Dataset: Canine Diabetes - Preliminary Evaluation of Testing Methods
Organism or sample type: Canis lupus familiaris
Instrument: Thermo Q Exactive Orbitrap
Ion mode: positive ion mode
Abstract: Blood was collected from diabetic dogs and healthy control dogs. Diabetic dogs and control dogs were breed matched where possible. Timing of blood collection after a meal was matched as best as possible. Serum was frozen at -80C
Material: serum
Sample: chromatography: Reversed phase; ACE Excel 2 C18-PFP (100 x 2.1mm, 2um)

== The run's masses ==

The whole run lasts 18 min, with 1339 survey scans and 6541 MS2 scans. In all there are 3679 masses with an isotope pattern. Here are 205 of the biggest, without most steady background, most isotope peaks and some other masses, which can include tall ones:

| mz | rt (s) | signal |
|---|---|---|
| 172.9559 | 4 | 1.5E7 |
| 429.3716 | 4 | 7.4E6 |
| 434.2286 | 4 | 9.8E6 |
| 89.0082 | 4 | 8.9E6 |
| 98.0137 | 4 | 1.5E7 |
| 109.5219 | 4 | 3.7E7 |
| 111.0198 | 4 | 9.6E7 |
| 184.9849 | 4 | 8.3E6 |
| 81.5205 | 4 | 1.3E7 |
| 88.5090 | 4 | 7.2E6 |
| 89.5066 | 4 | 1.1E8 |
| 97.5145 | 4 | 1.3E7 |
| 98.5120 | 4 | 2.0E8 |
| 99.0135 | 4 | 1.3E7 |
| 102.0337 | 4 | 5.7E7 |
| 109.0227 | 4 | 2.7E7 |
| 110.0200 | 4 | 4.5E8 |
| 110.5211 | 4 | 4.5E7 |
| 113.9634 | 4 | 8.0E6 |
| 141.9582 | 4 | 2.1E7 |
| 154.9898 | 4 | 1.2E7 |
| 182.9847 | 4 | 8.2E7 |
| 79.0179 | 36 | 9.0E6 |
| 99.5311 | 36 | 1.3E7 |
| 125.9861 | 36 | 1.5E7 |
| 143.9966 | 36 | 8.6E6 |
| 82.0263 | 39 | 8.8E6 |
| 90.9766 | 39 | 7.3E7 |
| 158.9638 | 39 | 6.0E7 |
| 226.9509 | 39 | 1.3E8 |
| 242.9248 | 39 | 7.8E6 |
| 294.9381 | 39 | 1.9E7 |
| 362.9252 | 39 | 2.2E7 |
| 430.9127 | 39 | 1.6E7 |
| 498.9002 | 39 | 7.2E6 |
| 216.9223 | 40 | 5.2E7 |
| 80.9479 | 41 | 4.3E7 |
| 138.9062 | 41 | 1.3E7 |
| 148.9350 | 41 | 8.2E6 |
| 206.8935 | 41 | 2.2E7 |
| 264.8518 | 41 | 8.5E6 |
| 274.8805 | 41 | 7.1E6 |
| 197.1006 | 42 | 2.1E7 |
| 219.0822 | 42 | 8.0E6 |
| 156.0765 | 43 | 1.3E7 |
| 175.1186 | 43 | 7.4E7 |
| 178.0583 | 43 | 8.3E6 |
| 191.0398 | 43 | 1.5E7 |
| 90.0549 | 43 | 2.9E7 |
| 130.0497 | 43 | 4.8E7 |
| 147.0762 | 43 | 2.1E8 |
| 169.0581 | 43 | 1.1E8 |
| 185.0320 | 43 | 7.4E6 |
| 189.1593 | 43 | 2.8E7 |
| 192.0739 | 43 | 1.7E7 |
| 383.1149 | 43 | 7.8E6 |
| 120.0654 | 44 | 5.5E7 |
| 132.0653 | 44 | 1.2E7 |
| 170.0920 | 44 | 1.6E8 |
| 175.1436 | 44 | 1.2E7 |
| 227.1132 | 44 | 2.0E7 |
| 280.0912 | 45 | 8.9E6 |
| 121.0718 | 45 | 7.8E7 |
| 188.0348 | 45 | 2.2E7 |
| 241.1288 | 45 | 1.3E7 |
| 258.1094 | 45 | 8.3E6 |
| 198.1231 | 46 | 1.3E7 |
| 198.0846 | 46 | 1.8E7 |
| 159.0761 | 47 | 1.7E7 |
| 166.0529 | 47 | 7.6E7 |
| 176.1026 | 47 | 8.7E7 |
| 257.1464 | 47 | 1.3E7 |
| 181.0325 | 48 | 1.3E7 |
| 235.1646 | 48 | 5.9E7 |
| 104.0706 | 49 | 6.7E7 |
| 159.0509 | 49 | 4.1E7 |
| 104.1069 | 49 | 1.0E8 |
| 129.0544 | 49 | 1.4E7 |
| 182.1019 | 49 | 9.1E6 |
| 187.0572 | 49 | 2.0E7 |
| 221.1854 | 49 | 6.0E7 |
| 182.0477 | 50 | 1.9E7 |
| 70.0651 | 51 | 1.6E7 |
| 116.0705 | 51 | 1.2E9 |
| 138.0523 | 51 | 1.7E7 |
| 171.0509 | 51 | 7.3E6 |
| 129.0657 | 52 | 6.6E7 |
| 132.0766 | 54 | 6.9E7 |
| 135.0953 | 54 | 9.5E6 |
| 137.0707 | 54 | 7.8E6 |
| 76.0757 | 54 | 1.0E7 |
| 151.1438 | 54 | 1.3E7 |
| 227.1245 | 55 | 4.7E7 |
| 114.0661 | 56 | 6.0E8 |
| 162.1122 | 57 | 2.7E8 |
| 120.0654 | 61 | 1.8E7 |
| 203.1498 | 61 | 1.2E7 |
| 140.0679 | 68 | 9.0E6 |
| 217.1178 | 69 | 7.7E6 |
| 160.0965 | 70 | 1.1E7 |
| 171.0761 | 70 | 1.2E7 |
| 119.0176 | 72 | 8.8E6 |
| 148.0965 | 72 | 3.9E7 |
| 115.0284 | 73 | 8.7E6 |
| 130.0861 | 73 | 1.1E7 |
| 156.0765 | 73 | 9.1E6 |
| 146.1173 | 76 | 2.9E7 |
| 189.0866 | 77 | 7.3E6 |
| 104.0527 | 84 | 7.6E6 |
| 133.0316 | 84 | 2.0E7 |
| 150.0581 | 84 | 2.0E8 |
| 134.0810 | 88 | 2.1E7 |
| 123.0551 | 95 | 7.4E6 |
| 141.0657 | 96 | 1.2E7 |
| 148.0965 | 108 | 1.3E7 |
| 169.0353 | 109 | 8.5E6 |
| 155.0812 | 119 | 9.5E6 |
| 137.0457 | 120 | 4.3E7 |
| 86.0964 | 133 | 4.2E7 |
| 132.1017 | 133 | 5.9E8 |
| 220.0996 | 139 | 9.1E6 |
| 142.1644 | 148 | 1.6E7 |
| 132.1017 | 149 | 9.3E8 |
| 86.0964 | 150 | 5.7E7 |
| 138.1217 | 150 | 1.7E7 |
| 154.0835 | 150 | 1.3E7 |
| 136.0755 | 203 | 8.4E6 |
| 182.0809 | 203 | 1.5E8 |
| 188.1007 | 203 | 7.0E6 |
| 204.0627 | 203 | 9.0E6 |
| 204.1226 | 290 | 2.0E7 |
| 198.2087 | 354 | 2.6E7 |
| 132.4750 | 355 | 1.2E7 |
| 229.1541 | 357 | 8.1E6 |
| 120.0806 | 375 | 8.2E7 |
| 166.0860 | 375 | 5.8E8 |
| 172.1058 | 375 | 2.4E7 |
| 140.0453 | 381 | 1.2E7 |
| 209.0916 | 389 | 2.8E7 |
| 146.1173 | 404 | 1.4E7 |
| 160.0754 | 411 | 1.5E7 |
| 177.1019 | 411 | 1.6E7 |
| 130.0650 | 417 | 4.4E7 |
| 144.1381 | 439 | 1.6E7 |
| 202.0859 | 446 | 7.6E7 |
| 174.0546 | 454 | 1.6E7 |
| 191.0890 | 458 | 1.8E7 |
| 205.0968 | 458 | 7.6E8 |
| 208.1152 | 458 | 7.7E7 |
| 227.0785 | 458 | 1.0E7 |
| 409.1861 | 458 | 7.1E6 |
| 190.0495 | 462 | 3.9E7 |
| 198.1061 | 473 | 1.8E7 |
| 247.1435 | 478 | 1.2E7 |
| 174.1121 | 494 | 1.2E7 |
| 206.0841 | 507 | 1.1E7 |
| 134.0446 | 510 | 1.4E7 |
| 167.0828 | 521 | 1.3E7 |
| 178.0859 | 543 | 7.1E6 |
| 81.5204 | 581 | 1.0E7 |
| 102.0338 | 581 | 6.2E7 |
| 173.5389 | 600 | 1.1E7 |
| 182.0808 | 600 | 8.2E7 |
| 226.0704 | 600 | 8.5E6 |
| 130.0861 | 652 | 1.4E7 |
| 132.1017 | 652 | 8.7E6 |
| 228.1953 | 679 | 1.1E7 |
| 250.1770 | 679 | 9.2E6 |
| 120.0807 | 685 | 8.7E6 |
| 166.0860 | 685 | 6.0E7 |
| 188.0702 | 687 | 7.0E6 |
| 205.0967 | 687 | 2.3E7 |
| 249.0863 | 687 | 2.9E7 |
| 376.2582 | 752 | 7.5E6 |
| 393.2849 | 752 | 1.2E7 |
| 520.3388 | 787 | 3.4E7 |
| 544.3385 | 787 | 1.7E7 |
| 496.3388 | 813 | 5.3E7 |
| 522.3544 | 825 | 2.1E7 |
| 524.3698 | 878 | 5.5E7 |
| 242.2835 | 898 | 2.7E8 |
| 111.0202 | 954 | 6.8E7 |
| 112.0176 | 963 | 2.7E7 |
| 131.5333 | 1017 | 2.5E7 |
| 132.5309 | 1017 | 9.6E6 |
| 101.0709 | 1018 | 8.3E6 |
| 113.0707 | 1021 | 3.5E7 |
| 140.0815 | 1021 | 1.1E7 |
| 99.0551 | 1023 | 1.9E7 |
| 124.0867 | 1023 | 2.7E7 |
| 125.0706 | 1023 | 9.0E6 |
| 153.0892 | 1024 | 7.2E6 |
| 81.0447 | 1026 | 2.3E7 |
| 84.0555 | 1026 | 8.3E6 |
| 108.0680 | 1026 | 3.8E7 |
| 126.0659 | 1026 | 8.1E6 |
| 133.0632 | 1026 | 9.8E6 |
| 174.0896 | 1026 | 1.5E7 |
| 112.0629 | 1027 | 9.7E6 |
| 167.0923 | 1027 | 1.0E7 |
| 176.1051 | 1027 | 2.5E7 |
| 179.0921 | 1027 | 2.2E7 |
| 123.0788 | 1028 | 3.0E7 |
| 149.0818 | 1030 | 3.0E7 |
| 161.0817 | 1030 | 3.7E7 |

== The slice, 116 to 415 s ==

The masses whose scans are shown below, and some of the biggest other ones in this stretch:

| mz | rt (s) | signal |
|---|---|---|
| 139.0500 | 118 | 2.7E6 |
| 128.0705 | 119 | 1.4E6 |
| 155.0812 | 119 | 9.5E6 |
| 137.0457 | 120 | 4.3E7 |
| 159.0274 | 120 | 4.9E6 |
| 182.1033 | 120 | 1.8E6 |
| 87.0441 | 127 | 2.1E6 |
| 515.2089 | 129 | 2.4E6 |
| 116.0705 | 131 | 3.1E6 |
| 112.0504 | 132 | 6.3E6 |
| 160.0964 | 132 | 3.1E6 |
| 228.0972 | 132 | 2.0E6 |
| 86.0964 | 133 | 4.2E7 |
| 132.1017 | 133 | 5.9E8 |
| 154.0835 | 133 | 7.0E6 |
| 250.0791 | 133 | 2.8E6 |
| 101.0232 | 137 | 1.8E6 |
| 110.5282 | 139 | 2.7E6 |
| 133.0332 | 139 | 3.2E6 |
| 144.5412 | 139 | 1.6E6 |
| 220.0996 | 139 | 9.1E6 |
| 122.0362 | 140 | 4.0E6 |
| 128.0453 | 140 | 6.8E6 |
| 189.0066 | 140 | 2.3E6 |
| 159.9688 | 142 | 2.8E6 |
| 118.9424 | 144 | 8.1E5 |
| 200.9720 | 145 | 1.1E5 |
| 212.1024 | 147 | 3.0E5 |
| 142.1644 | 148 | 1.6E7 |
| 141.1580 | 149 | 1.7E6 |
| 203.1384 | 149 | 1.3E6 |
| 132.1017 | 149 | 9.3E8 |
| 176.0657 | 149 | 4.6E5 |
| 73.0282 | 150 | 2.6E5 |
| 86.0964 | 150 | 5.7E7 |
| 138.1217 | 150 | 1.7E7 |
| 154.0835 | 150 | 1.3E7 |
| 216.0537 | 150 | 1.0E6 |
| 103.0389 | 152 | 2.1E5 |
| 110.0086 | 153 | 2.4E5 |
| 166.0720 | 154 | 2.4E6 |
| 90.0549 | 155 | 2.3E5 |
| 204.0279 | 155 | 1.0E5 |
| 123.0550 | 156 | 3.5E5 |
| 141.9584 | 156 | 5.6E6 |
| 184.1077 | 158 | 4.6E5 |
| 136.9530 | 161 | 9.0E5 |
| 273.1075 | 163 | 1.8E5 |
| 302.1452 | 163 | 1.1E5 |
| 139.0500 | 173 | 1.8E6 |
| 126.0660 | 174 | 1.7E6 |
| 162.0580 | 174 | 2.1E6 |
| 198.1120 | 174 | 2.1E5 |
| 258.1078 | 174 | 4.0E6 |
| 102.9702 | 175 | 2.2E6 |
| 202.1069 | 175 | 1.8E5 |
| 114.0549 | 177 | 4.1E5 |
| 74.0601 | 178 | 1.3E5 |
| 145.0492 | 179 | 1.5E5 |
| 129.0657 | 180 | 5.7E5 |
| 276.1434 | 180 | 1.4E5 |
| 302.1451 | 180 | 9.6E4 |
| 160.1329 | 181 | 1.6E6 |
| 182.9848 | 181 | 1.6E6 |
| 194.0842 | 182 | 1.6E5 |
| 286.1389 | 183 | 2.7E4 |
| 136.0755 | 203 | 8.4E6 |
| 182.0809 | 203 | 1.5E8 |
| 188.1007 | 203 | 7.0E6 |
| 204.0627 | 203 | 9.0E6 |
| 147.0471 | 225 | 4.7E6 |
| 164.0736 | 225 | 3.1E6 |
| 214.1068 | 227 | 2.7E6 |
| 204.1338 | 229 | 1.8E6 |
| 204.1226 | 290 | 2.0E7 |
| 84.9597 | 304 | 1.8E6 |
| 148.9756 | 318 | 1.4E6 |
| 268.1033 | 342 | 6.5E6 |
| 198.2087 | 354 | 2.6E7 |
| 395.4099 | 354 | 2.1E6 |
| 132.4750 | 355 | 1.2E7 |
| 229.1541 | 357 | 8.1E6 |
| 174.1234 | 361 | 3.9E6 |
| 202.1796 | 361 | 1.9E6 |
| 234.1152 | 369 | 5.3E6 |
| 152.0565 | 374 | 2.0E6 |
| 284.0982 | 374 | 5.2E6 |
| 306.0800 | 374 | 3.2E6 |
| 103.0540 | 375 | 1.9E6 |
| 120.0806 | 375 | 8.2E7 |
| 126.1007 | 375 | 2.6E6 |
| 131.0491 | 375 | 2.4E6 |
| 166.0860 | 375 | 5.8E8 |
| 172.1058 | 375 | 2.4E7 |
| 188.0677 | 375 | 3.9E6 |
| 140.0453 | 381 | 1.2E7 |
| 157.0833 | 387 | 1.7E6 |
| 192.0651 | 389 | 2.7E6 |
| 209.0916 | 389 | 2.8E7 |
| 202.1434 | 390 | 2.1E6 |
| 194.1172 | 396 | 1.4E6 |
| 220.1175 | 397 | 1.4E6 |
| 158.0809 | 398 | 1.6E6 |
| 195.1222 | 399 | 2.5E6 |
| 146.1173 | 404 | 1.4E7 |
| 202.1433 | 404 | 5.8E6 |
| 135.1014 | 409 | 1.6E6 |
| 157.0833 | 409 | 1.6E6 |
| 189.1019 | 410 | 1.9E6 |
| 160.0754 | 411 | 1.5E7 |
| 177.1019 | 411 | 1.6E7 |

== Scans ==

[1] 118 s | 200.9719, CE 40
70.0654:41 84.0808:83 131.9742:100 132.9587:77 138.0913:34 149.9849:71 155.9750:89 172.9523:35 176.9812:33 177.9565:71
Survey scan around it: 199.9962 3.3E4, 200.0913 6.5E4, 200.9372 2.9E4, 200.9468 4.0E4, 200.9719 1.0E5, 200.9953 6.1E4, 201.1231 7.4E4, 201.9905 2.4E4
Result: Likely inorganic or metal-containing ion. Confidence 0.80. The spectrum may be mixed.

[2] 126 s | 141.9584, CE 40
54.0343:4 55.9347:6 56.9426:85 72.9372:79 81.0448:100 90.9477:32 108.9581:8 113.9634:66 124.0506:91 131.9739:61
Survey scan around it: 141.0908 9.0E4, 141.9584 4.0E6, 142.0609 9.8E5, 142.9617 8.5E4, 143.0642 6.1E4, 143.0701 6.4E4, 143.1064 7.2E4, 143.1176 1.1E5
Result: Likely inorganic or metal-containing ion. A better scan would help confirm this. Confidence 0.78.

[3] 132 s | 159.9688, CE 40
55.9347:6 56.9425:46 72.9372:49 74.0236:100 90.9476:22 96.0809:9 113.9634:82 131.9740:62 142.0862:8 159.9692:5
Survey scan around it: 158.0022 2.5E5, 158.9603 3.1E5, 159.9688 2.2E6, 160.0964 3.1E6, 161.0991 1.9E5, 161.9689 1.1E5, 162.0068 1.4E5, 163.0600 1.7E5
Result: Likely inorganic or metal-containing ion. Confidence 0.80. The spectrum may be mixed.

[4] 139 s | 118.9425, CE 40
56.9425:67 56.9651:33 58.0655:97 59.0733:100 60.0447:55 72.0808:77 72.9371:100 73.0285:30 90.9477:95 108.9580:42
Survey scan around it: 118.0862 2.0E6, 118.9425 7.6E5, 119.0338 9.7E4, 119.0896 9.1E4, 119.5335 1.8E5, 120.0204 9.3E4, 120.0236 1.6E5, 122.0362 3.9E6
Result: Likely iron adduct ion: FeCH3O3+. Confidence 0.97.

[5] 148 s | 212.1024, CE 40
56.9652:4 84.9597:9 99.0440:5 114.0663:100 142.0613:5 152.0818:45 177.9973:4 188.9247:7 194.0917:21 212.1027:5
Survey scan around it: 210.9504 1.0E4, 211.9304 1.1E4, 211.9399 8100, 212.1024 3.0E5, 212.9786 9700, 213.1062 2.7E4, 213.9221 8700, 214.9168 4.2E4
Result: Ion formula probably C9H14N3O3+. Confidence 0.73.
Assigned peaks: 212.1027 = C9H14N3O3+ (precursor); 194.0917 = C9H12N3O2+; 152.0818 = C7H10N3O+; 142.0613 = C5H8N3O2+; 114.0663 = C4H8N3O+; 99.0440 = C5H7O2+

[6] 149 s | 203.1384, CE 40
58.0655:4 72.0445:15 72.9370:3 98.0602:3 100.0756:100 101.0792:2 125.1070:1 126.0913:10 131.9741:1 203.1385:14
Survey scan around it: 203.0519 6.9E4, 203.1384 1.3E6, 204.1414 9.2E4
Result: The ion is C9H19N2O3+. Confidence 1.00.
Assigned peaks: 203.1385 = C9H19N2O3+ (precursor); 126.0913 = C7H12NO+; 100.0756 = C5H10NO+; 72.0445 = C3H6NO+

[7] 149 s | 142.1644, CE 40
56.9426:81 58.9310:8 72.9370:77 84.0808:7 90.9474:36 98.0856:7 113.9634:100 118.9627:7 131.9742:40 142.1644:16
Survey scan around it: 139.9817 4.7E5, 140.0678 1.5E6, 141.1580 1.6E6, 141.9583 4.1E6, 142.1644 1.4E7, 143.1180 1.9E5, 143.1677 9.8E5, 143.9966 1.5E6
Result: Likely inorganic or metal-containing ion. Confidence 0.80.

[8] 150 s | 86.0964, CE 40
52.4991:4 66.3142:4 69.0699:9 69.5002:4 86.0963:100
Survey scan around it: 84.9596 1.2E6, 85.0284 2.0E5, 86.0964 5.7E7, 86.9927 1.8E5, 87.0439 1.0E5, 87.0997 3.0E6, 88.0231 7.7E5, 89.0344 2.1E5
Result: The ion is C5H12N+. Possibly formed in the source.

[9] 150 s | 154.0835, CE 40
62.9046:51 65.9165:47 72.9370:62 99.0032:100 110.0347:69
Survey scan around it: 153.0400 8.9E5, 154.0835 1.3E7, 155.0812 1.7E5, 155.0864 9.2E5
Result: The ion is C6H13NNaO2+. This ion alone may not settle the call.

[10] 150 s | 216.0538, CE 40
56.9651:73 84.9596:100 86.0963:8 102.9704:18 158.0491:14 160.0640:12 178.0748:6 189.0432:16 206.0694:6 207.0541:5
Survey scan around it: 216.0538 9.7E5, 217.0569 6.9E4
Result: Likely calcium adduct ion: CaC7H14NO4+. Confidence 0.83.

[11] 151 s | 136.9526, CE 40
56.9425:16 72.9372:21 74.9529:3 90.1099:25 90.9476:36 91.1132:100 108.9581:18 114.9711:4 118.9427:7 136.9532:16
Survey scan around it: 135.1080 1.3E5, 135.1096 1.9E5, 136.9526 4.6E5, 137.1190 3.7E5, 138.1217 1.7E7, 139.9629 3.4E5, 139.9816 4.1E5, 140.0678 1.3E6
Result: Likely inorganic or metal-containing ion. A better scan would help confirm this. Confidence 0.74.

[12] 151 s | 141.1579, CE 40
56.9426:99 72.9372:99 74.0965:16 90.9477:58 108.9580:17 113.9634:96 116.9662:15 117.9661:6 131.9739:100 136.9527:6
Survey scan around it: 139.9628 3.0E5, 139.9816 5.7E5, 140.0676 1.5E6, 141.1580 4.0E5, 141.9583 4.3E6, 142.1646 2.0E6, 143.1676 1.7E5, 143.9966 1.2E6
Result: Likely inorganic or metal-containing ion. Confidence 0.80.

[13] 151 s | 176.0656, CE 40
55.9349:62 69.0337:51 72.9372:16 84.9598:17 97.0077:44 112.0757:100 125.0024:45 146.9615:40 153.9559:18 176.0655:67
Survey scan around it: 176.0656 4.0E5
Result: Elutes with scan 9, and together they fit one molecule, C6H13NO2, as [M+Na]+ there and [M+2Na-H]+ here. Without that clue: Formula: undetermined. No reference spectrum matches.

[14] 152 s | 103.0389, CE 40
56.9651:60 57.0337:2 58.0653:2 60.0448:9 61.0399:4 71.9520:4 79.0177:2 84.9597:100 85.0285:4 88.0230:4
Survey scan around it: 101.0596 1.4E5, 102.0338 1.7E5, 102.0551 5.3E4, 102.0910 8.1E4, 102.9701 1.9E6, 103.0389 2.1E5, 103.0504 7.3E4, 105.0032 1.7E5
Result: The ion is C4H7O3+. A better scan would help confirm this. Much of the strong signal is not assigned to this ion. The spectrum may be mixed.

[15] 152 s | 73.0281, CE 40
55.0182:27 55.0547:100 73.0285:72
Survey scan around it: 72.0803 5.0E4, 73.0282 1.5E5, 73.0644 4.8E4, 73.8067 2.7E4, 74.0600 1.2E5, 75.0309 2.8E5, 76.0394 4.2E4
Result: Ion C3H5O2+, likely [M+H]+ of C3H4O2; structure open.

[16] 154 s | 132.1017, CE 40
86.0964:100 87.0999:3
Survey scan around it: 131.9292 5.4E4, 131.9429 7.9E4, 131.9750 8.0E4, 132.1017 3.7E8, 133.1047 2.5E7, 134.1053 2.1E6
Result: Elutes with scan 9, and together they fit one molecule, C6H13NO2, as [M+Na]+ there and [M+H]+ here. So this ion is probably C6H14NO2+.
Assigned peaks: 86.0964 = C5H12N+
Candidates for C6H13NO2 [M+H]+, with the chance of each: Leucine, CC(C)CC(N)C(=O)O, p=0.50; Isoleucine, CCC(C)C(N)C(=O)O, p=0.06; something else, p=0.44

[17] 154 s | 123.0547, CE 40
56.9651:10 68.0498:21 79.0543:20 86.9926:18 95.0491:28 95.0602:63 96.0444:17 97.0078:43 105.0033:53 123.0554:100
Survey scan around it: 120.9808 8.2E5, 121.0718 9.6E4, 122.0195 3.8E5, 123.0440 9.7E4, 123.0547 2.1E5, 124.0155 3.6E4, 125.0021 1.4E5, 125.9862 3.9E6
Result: Ion formula probably C6H7N2O+. The call may need more than this one scan.

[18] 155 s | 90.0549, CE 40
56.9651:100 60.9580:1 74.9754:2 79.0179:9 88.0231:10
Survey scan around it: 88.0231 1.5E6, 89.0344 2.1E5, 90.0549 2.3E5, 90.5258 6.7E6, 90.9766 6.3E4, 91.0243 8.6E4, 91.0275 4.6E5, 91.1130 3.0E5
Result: Ion formula probably C3H8NO2+. Much of the strong signal is not assigned to this ion. The spectrum may be mixed.

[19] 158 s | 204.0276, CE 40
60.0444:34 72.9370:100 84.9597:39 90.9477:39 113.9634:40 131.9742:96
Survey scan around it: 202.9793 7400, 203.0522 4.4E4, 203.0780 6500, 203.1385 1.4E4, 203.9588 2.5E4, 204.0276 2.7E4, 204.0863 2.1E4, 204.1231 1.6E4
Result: Ion formula probably C6H7KN5O+. This ion alone may not settle the call. Much of the strong signal is not assigned to this ion. The spectrum may be mixed.

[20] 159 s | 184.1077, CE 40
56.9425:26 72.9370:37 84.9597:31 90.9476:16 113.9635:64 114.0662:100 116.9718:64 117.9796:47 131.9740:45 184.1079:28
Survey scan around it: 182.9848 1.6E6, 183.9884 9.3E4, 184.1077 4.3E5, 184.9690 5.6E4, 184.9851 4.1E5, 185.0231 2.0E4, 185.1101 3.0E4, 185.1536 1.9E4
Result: Ion formula probably C8H14N3O2+. Much of the strong signal is not assigned to this ion.

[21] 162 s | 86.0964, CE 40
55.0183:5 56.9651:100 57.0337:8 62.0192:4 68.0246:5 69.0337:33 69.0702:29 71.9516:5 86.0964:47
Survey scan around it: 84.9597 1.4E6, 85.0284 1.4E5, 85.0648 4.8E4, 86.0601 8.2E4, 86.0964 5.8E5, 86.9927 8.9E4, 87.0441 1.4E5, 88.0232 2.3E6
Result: Appears at about the same time as scan 16, which has this ion among its fragments, so it may be a piece broken off in the ion source. From this scan alone: The ion is C5H12N+. A better scan would help confirm this.

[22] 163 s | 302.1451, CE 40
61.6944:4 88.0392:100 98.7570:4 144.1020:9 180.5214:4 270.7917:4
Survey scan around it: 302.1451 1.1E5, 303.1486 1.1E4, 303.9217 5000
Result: Ion formula probably C11H20N5O5+. Confidence 0.77. Class: Carboxylic acids and derivatives.
Assigned peaks: 144.1020 = C7H14NO2+; 88.0392 = C3H6NO2+

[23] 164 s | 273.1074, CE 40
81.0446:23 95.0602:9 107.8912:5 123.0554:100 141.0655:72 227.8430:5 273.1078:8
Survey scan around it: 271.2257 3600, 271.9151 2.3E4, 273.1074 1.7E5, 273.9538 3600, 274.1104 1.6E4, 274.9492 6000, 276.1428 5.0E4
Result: Ion C11H17N2O6+, likely [M+H]+ of C11H16N2O6; structure open. Confidence 1.00.
Assigned peaks: 273.1078 = C11H17N2O6+ (precursor); 141.0655 = C6H9N2O2+; 123.0554 = C6H7N2O+; 95.0602 = C5H7N2+; 81.0446 = C4H5N2+
Candidates for C11H16N2O6 [M+H]+, with the chance of each: O=C(O)CCc1cn(C2OC(CO)C(O)C2O)cn1 (in silico), p=0.18; something else, p=0.82

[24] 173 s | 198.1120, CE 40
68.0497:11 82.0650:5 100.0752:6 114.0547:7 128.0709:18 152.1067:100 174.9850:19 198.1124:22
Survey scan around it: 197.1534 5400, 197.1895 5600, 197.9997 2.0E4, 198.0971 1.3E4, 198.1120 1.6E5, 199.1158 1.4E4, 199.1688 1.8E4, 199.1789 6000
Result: The ion is C10H16NO3+. Confidence 0.96.
Assigned peaks: 198.1124 = C10H16NO3+ (precursor); 152.1067 = C9H14NO+; 128.0709 = C6H10NO2+; 114.0547 = C5H8NO2+; 100.0752 = C5H10NO+; 82.0650 = C5H8N+; 68.0497 = C4H6N+

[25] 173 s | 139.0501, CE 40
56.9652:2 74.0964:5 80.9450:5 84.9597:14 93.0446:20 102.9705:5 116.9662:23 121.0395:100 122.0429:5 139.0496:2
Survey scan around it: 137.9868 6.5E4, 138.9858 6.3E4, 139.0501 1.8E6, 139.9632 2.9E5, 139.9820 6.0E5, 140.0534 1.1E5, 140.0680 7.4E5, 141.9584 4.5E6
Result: Ion C6H7N2O2+, likely [M+H]+ of C6H6N2O2; structure open. Confidence 0.97.
Assigned peaks: 139.0496 = C6H7N2O2+ (precursor); 121.0395 = C6H5N2O+; 93.0446 = C5H5N2+

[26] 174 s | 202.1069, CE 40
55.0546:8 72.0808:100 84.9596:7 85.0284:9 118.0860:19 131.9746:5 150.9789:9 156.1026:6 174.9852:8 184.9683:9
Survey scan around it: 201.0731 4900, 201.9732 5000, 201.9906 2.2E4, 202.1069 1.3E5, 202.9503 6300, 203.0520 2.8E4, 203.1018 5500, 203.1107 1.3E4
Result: Ion C9H16NO4+, likely [M+H]+ of C9H15NO4; structure open. Confidence 0.98.
Assigned peaks: 156.1026 = C8H14NO2+; 118.0860 = C5H12NO2+; 85.0284 = C4H5O2+; 72.0808 = C4H10N+; 55.0546 = C4H7+
Candidates for C9H15NO4 [M+H]+, with the chance of each: 3-methyl-2-(3-oxobutanoylamino)butanoic acid, CC(=O)CC(=O)NC(C(=O)O)C(C)C, p=0.27; 4-[(2S)-2-amino-3-methylbutanoyl]oxybut-2-enoic acid, CC(C)C(N)C(=O)OCC=CC(=O)O, p=0.11; something else, p=0.62

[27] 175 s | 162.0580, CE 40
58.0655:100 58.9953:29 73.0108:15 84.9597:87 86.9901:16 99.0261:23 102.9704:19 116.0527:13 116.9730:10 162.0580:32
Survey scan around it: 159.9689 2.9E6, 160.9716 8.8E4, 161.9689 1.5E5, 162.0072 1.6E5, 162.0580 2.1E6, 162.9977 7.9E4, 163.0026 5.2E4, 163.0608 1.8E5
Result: Ion C6H12NO2S+, likely [M+H]+ of C6H11NO2S; structure open. Confidence 0.94. Class: Carboxylic acids and derivatives.
Assigned peaks: 162.0580 = C6H12NO2S+ (precursor); 116.0527 = C5H10NS+; 99.0261 = C5H7S+; 86.9901 = C3H3OS+; 73.0108 = C3H5S+; 58.9953 = C2H3S+; 58.0655 = C3H8N+
Candidates for C6H11NO2S [M+H]+, with the chance of each: 2-ethyl-1,3-thiazolidine-4-carboxylic acid, CCC1NC(C(=O)O)CS1, p=0.21; CC1(C)NC(C(=O)O)CS1, p=0.20; something else, p=0.59

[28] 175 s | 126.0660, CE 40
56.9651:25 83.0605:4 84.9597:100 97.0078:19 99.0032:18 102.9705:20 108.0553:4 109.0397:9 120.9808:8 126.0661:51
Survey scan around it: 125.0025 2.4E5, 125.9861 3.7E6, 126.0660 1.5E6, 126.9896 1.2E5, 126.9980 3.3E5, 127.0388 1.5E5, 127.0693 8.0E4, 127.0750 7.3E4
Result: Ion formula probably C5H8N3O+. Much of the strong signal is not assigned to this ion. The spectrum may be mixed.

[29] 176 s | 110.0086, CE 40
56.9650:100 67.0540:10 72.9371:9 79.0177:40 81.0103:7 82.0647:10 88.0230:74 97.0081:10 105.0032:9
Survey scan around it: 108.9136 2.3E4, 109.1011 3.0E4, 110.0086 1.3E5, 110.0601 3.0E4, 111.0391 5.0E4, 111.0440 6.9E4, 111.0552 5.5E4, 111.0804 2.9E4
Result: Formula: undetermined. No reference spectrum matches.

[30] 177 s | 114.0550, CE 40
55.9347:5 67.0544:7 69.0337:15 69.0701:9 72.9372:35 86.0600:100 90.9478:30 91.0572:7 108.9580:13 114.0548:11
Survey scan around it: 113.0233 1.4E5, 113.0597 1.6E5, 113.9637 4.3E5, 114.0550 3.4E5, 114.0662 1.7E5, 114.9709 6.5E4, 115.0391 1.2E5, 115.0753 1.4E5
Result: Ion C5H8NO2+, likely [M+H]+ of C5H7NO2; structure open. Confidence 0.79. The spectrum may be mixed.
Assigned peaks: 114.0548 = C5H8NO2+ (precursor); 86.0600 = C4H8NO+; 69.0337 = C4H5O+
Candidates, with the chance of each: Glutarimide, O=C1CCCC(=O)N1 as [M+H]+, p=0.20; 3-methyl-1H-pyrrole-2,5-diol, Cc1cc(O)[nH]c1O as [M+H]+, p=0.07; 5-aminolevulinic acid, NCC(=O)CCC(=O)O as [M+H-H2O]+, p=0.04; something else, p=0.69

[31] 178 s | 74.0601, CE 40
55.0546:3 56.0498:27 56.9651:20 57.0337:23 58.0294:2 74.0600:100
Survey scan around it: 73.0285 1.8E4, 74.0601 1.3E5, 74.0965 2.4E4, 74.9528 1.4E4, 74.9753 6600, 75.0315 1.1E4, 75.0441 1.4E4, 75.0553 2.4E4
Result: Ion C3H8NO+, likely [M+H]+ of C3H7NO; structure open. Confidence 0.98.
Assigned peaks: 74.0600 = C3H8NO+ (precursor); 58.0294 = C2H4NO+; 57.0337 = C3H5O+; 56.0498 = C3H6N+
Candidates for C3H7NO [M+H]+, with the chance of each: Aminoacetone, CC(=O)CN, p=0.43; Propanamide, CCC(N)=O, p=0.04; 3-Aminopropanal, NCCC=O, p=0.03; something else, p=0.50

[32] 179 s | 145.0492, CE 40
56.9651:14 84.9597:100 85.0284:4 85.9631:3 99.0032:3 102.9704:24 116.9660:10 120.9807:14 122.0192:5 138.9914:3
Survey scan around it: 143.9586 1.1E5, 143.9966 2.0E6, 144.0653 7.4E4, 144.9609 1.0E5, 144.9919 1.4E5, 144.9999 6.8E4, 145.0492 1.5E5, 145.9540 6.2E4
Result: Ion formula probably C6H9O4+. Much of the strong signal is not assigned to this ion. The spectrum may be mixed.

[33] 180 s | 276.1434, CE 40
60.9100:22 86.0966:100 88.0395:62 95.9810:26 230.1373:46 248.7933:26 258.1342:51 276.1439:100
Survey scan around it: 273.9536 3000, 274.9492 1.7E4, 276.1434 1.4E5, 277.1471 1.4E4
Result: Ion C12H22NO6+, likely [M+H]+ of C12H21NO6; structure open. Confidence 0.76. Class: Carboxylic acids and derivatives.
Assigned peaks: 276.1439 = C12H22NO6+ (precursor); 258.1342 = C12H20NO5+; 88.0395 = C3H6NO2+; 86.0966 = C5H12N+

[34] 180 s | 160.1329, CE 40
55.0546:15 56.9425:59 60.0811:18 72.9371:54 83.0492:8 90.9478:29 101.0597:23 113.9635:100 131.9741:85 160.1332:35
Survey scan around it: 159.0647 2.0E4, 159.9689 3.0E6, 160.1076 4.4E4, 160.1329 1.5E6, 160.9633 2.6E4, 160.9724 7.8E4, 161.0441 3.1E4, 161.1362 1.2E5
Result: Ion formula probably C8H18NO2+. Much of the strong signal is not assigned to this ion. The spectrum may be mixed.

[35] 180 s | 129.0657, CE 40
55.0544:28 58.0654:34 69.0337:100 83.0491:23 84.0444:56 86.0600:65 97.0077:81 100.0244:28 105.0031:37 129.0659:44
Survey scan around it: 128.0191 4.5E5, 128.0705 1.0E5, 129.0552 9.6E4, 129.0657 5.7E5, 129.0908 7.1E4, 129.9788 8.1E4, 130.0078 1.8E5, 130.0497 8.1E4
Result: Tentatively 5,6-dihydro thymine, CC1CNC(=O)NC1=O or a related isomer (C5H8N2O2, [M+H]+).

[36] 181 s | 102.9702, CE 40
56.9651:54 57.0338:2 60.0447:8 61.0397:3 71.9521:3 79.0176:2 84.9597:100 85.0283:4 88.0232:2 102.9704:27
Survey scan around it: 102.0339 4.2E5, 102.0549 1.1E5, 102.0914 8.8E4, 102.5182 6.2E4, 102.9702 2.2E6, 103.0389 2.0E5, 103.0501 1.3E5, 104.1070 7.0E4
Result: Precursor loses H2O to 84.9597, CH2O2 to 56.9651. Formula: undetermined. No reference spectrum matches.

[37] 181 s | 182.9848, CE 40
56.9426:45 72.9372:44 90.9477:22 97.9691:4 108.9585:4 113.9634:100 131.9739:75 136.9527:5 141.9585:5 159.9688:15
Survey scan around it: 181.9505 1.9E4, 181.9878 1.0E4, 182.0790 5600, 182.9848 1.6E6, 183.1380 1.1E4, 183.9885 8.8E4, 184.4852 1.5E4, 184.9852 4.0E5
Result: Likely inorganic or metal-containing ion. Confidence 0.80.

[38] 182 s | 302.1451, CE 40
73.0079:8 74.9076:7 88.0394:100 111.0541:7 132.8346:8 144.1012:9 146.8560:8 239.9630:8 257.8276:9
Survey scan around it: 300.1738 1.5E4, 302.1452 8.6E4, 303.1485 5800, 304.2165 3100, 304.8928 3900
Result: Formula: undetermined. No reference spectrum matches.

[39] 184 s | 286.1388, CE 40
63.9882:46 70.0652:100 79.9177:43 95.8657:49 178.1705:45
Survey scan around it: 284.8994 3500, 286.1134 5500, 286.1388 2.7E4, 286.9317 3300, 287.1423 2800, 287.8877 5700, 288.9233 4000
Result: Ion formula probably C12H20N3O5+. A better scan would help confirm this. Much of the strong signal is not assigned to this ion.

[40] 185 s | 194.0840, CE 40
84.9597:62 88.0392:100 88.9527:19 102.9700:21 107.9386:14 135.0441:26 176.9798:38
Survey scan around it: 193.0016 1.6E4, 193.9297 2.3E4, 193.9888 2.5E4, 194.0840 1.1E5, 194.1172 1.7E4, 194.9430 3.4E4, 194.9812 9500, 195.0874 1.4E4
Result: Ion formula probably C7H16NO3S+. A better scan would help confirm this. Much of the strong signal is not assigned to this ion.

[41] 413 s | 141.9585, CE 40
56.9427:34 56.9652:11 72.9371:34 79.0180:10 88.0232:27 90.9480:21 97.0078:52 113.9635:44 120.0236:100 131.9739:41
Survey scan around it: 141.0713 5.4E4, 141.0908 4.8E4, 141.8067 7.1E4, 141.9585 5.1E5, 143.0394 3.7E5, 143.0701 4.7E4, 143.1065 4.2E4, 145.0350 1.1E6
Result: Likely iron adduct ion: FeC3H4NO2+. A better scan would help confirm this. Confidence 0.93.

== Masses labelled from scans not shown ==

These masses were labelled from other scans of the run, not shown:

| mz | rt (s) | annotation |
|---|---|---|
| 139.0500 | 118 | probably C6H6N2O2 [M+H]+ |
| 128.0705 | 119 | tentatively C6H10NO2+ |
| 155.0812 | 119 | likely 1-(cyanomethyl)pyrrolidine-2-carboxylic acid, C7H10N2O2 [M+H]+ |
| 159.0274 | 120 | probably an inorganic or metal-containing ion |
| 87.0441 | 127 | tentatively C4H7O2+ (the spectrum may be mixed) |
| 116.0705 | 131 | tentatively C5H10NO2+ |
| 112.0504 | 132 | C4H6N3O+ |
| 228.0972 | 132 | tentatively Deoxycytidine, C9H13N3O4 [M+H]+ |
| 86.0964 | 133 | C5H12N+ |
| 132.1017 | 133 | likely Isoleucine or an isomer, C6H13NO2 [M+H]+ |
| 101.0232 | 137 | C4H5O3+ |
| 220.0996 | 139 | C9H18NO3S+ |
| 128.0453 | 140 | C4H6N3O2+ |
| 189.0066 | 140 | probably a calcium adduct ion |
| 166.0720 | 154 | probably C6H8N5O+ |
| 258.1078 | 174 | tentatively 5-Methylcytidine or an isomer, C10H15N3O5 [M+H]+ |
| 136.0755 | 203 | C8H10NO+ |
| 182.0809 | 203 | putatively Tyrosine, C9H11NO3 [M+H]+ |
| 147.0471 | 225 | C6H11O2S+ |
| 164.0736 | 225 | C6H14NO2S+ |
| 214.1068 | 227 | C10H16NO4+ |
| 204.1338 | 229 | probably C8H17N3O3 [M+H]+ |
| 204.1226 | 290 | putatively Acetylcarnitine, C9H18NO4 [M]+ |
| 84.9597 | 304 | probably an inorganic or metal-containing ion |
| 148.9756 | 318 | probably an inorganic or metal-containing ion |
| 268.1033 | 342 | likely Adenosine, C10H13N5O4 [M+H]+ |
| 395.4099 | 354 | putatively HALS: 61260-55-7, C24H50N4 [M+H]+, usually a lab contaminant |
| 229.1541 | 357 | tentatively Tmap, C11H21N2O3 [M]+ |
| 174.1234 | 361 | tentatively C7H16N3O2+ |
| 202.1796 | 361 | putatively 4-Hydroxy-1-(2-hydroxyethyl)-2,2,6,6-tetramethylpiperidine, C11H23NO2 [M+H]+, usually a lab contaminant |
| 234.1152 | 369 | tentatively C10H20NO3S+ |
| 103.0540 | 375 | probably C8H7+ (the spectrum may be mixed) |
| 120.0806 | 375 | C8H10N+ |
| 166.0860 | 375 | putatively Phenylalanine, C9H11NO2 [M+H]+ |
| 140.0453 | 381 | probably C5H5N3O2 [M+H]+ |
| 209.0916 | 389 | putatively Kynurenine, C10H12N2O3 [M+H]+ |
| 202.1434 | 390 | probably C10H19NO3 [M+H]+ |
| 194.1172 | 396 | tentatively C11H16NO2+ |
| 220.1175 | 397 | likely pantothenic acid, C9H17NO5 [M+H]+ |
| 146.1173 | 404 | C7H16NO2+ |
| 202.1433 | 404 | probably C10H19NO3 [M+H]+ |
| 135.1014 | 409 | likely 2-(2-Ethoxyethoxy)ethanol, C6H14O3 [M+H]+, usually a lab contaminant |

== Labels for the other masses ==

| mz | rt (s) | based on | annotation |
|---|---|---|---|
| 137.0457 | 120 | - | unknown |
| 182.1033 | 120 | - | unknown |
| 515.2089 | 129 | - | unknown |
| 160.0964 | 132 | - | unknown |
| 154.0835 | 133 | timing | probably [M+Na]+ of the molecule that gives 132.1017 (likely Isoleucine or an isomer) |
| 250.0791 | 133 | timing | probably [M+Na]+ of the molecule that gives 228.0972 (tentatively Deoxycytidine) |
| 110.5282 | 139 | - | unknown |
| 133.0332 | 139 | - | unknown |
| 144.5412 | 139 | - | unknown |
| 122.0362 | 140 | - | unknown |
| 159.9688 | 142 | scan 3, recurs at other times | probably an inorganic or metal-containing ion (perhaps background, or a peak's tail) |
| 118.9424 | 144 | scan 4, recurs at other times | probably an iron adduct ion (perhaps background, or a peak's tail) |
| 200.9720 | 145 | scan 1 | probably an inorganic or metal-containing ion |
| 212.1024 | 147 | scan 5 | tentatively C9H14N3O3+ |
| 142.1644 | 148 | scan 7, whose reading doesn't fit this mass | unknown |
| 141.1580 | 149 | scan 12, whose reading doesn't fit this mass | unknown |
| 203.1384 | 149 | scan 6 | C9H19N2O3+ |
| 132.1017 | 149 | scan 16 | probably C6H13NO2 [M+H]+ |
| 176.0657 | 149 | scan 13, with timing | probably [M+2Na-H]+ of the molecule that gives 132.1017 (C6H13NO2) |
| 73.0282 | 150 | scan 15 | probably C3H4O2 [M+H]+ |
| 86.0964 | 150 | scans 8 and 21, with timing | C5H12N+, probably an in-source fragment of the molecule that gives 132.1017 (C6H13NO2) |
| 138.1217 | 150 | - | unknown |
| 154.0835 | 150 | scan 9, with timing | probably [M+Na]+ of the molecule that gives 132.1017 (C6H13NO2) |
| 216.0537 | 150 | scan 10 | probably a calcium adduct ion |
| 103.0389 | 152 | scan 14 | probably C4H7O3+ (the spectrum may be mixed) |
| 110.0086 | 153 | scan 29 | unknown |
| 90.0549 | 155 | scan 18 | tentatively C3H8NO2+ (the spectrum may be mixed) |
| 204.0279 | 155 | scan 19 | tentatively C6H7KN5O+ (the spectrum may be mixed) |
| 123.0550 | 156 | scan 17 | tentatively C6H7N2O+ |
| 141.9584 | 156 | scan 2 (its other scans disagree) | probably an inorganic or metal-containing ion |
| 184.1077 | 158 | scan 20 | tentatively C8H14N3O2+ (the spectrum may be mixed) |
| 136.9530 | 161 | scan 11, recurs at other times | probably an inorganic or metal-containing ion (perhaps background, or a peak's tail) |
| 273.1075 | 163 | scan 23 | probably C11H16N2O6 [M+H]+ |
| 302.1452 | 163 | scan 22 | tentatively C11H20N5O5+ |
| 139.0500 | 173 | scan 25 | probably C6H6N2O2 [M+H]+ |
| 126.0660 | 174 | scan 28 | tentatively C5H8N3O+ (the spectrum may be mixed) |
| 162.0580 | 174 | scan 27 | probably C6H11NO2S [M+H]+ |
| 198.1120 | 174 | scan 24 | C10H16NO3+ |
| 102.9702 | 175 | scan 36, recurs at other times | unknown (perhaps background, or a peak's tail) |
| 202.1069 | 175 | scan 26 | probably C9H15NO4 [M+H]+ |
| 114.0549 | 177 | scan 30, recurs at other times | probably C5H7NO2 [M+H]+ (the spectrum may be mixed) (perhaps background, or a peak's tail) |
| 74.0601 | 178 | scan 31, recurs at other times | probably C3H7NO [M+H]+ (perhaps background, or a peak's tail) |
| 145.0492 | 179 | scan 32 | tentatively C6H9O4+ (the spectrum may be mixed) |
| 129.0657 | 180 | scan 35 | tentatively 5,6-dihydro thymine or an isomer, C5H8N2O2 [M+H]+ |
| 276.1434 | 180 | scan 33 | probably C12H21NO6 [M+H]+ |
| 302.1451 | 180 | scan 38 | unknown |
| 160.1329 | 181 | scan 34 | tentatively C8H18NO2+ (the spectrum may be mixed) |
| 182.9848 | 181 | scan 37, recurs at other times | probably an inorganic or metal-containing ion (perhaps background, or a peak's tail) |
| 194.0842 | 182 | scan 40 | tentatively C7H16NO3S+ (the spectrum may be mixed) |
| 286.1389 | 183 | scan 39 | tentatively C12H20N3O5+ (the spectrum may be mixed) |
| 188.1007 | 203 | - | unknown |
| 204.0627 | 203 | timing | probably [M+Na]+ of the molecule that gives 182.0809 (putatively Tyrosine) |
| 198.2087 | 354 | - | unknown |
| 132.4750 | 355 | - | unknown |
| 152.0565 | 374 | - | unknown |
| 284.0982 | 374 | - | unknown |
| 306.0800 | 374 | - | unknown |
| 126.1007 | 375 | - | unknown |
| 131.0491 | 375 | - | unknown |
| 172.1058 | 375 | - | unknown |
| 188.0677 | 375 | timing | probably [M+Na]+ of the molecule that gives 166.0860 (putatively Phenylalanine) |
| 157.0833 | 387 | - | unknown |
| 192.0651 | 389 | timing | probably [M+H-NH3]+ of the molecule that gives 209.0916 (putatively Kynurenine) |
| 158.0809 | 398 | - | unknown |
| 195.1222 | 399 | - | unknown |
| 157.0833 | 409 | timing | probably [M+Na]+ of the molecule that gives 135.1014 (likely 2-(2-Ethoxyethoxy)ethanol), usually a lab contaminant |
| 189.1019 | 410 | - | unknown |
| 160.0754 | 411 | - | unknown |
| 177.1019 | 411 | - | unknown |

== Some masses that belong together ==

- At 132 s, 2 masses probably come from one molecule, tentatively Deoxycytidine (C9H13N3O4): 228.0972 [M+H]+ and 250.0791 [M+Na]+.
- At 133 s, 2 masses probably come from one molecule, likely Isoleucine or an isomer (C6H13NO2): 132.1017 [M+H]+ and 154.0835 [M+Na]+.
- At 149 s, 4 masses probably come from one molecule, C6H13NO2: 132.1017 [M+H]+, 154.0835 [M+Na]+, 176.0657 [M+2Na-H]+ and 86.0964 fragment.
- At 203 s, 2 masses probably come from one molecule, putatively Tyrosine (C9H11NO3): 182.0809 [M+H]+ and 204.0627 [M+Na]+.
- At 375 s, 2 masses probably come from one molecule, putatively Phenylalanine (C9H11NO2): 166.0860 [M+H]+ and 188.0677 [M+Na]+.
- At 389 s, 2 masses probably come from one molecule, putatively Kynurenine (C10H12N2O3): 209.0916 [M+H]+ and 192.0651 [M+H-NH3]+.
- At 409 s, 2 masses probably come from one molecule, likely 2-(2-Ethoxyethoxy)ethanol (C6H14O3), usually a lab contaminant: 135.1014 [M+H]+ and 157.0833 [M+Na]+.